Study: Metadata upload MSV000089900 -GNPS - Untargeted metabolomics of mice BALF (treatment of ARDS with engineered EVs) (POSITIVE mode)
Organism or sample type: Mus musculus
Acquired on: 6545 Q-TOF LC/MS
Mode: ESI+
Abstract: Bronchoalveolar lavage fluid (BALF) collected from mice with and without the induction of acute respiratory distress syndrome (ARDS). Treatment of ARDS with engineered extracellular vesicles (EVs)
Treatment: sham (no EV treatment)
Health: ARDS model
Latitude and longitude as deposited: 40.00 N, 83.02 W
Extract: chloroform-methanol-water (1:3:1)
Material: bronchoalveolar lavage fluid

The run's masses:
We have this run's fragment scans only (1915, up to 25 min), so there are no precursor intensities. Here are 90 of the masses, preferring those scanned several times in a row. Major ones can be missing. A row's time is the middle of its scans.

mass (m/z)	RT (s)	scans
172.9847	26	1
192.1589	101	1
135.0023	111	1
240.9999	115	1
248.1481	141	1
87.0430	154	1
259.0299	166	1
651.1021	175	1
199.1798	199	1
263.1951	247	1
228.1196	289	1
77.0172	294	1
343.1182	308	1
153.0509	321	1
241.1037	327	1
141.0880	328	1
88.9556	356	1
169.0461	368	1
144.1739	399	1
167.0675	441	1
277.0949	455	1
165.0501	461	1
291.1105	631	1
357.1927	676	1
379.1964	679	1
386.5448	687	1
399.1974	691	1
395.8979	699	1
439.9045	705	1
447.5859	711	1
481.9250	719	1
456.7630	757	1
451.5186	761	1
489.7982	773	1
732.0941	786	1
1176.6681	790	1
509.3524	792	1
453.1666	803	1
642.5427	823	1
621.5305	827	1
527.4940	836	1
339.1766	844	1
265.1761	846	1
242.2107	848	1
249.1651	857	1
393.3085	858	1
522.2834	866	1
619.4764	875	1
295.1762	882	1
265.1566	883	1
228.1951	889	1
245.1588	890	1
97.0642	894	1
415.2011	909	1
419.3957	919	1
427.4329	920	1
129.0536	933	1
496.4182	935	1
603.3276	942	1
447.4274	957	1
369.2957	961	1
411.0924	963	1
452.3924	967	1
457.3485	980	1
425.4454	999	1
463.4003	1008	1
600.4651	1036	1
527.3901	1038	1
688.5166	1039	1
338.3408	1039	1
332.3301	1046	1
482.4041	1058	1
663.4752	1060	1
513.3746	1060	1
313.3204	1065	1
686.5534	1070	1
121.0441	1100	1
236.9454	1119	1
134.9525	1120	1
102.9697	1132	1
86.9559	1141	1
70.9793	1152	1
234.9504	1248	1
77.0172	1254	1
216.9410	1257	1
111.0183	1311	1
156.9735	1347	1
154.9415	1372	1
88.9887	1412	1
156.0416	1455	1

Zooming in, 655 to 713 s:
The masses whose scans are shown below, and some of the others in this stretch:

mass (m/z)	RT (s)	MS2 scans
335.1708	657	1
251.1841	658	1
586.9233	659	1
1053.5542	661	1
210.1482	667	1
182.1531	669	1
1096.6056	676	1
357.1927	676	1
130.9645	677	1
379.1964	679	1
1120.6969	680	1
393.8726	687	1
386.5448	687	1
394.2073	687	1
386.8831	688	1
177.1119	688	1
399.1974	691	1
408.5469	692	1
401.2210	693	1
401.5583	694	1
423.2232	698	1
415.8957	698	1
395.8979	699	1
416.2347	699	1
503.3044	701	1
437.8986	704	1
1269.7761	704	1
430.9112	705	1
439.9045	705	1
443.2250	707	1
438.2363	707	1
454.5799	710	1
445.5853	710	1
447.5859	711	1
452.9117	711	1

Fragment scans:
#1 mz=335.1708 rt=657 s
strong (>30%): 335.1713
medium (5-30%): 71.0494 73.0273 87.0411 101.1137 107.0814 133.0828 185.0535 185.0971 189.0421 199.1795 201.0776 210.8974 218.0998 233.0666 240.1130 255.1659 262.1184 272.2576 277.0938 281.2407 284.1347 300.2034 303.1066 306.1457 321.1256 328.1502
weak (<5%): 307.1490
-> No confident match or formula.

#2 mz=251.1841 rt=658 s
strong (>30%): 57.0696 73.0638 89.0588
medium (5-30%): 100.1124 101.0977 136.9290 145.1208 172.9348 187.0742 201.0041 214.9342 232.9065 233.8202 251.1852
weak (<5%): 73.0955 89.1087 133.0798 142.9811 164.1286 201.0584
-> Tentatively Tetraethyleneglycol monobutyl ether, CCCCOCCOCCOCCOCCO or a related isomer (C12H26O5, [M+H]+).
Ranked candidates for C12H26O5 [M+H]+: 0.36 Tetraethyleneglycol monobutyl ether, CCCCOCCOCCOCCOCCO; 0.64 something else
Fragment ions: m/z 57.0696 C4H9+; m/z 73.0638 C4H9O+; m/z 89.0588 C4H9O2+; m/z 145.1208 C8H17O2+; m/z 251.1852 C12H27O5+ precursor

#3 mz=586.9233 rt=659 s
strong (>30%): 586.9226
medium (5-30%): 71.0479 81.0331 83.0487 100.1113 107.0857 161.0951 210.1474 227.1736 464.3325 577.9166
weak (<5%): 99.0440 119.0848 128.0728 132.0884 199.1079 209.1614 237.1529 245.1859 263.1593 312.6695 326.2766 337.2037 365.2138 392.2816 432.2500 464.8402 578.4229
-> No confident match or formula.

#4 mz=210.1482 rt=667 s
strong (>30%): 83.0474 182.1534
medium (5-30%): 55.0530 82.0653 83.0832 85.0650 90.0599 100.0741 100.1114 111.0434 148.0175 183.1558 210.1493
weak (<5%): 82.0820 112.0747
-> The ion is C12H20NO2+.
Fragment ions: m/z 55.0530 C4H7+; m/z 82.0653 C5H8N+; m/z 85.0650 C5H9O+; m/z 100.1114 C6H14N+; m/z 111.0434 C6H7O2+ (loss of C6H13N); m/z 182.1534 C11H20NO+ (loss of CO); m/z 210.1493 C12H20NO2+ precursor

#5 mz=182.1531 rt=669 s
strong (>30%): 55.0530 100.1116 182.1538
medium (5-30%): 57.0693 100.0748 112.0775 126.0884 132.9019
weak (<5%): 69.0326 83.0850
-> Ion C11H20NO+, likely [M+H]+ of C11H19NO; structure open.
Fragment ions: m/z 55.0530 C4H7+; m/z 57.0693 C4H9+; m/z 69.0326 C4H5O+; m/z 83.0850 C6H11+ (loss of C5H9NO); m/z 100.0748 C5H10NO+ (loss of C6H10); m/z 100.1116 C6H14N+ (loss of C5H6O); m/z 182.1538 C11H20NO+ precursor

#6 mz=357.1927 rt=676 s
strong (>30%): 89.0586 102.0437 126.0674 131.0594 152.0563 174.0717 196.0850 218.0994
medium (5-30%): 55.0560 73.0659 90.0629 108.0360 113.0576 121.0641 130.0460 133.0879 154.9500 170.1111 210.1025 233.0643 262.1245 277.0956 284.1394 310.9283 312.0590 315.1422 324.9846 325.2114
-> Not annotated.

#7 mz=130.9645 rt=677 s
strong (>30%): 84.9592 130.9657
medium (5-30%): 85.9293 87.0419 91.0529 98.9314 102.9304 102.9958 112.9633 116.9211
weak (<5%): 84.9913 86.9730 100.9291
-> Likely inorganic or metal-containing ion. This scan alone may not settle the call.

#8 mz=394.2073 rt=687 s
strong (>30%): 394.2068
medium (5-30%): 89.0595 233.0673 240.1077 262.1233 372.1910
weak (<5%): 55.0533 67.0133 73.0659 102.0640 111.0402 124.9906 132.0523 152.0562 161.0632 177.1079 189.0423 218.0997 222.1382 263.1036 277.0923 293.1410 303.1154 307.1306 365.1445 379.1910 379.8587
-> Not annotated.

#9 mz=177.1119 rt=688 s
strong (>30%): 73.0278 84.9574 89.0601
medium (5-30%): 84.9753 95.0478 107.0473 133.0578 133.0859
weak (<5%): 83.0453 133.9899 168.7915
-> Ion C8H17O4+, likely [M+H]+ of C8H16O4; structure open.
Ranked candidates for C8H16O4 [M+H]+: 0.36 Metaldehyde, CC1OC(C)OC(C)OC(C)O1; 0.12 12-Crown-4, C1COCCOCCOCCO1; 0.52 something else
Fragment ions: m/z 73.0278 C3H5O2+; m/z 89.0601 C4H9O2+ (loss of C4H8O2); m/z 95.0478 C6H7O+; m/z 133.0859 C6H13O3+ (loss of C2H4O)

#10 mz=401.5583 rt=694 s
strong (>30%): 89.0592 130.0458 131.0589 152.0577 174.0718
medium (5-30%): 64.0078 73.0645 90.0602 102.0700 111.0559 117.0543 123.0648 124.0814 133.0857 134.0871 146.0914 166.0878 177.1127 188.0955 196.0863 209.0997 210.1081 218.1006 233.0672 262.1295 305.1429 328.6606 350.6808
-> No confident match or formula.

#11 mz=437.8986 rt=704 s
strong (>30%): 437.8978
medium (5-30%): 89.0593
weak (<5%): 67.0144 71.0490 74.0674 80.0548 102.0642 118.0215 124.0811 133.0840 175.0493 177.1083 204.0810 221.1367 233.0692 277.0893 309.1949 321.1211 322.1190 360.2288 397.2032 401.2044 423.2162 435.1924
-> Not annotated.

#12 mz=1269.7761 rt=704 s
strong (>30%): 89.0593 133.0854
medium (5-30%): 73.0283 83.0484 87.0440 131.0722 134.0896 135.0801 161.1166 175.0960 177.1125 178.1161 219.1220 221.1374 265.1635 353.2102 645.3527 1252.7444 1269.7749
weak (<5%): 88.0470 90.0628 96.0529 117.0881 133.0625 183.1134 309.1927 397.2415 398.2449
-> No annotation.

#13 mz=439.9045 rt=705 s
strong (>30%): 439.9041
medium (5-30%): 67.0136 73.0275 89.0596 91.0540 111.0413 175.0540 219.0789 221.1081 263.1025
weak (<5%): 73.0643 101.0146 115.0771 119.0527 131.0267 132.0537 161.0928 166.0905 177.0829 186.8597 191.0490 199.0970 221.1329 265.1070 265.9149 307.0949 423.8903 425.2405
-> No confident match or formula.

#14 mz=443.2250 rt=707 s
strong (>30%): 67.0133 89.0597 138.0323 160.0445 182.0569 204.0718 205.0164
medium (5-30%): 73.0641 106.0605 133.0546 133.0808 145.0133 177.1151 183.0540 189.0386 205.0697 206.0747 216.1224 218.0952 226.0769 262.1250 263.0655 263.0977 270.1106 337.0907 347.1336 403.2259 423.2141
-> No annotation.

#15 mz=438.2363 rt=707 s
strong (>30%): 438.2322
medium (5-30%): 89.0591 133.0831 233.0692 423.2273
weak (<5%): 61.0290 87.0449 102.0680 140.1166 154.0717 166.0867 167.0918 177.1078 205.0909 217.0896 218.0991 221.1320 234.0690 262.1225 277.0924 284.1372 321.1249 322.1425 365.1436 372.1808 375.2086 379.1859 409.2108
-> Unknown.

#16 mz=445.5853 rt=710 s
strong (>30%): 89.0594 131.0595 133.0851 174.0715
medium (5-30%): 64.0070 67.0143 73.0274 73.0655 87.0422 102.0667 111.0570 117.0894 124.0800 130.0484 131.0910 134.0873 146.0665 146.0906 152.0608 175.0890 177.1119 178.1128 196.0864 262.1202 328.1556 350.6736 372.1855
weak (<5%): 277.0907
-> Not annotated.

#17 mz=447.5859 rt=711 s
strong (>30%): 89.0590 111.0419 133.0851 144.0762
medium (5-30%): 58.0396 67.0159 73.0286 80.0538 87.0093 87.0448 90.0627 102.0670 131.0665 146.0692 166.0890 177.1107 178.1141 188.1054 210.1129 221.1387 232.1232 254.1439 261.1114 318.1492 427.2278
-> No confident match or formula.

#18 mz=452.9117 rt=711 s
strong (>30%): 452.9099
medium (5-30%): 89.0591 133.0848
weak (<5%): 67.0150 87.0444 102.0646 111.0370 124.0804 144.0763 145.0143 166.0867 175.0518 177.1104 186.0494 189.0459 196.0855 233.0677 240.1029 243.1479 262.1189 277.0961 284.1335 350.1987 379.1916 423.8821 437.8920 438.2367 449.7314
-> Unknown.

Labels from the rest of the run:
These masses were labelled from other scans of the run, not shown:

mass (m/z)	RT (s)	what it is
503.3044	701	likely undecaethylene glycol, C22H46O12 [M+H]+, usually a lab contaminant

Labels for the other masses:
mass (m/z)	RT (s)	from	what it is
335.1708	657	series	probably an ethoxylated polymer, one of a series with steps of C2H4O
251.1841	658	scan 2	tentatively Tetraethyleneglycol monobutyl ether or an isomer, C12H26O5 [M+H]+, usually a lab contaminant
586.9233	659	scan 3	not assigned
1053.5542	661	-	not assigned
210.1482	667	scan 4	C12H20NO2+
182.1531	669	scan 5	probably C11H19NO [M+H]+
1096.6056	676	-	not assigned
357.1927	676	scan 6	not assigned
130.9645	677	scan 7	probably an inorganic or metal-containing ion
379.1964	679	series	probably an ethoxylated polymer, one of a series with steps of C2H4O
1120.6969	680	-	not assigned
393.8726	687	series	probably an ethoxylated polymer, one of a series with steps of C2H4O
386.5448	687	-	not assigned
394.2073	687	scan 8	not assigned
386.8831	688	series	probably an ethoxylated polymer, one of a series with steps of C2H4O
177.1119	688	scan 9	probably C8H16O4 [M+H]+
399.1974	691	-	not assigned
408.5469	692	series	probably an ethoxylated polymer, one of a series with steps of C2H4O
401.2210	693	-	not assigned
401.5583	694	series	probably an ethoxylated polymer, one of a series with steps of C2H4O
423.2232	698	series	probably an ethoxylated polymer, one of a series with steps of C2H4O
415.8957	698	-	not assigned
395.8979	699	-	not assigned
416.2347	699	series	probably an ethoxylated polymer, one of a series with steps of C2H4O
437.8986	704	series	probably an ethoxylated polymer, one of a series with steps of C2H4O
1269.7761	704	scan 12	not assigned
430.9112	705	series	probably an ethoxylated polymer, one of a series with steps of C2H4O
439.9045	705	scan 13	not assigned
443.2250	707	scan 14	not assigned
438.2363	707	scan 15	not assigned
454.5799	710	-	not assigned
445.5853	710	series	probably an ethoxylated polymer, one of a series with steps of C2H4O
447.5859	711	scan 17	not assigned
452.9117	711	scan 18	not assigned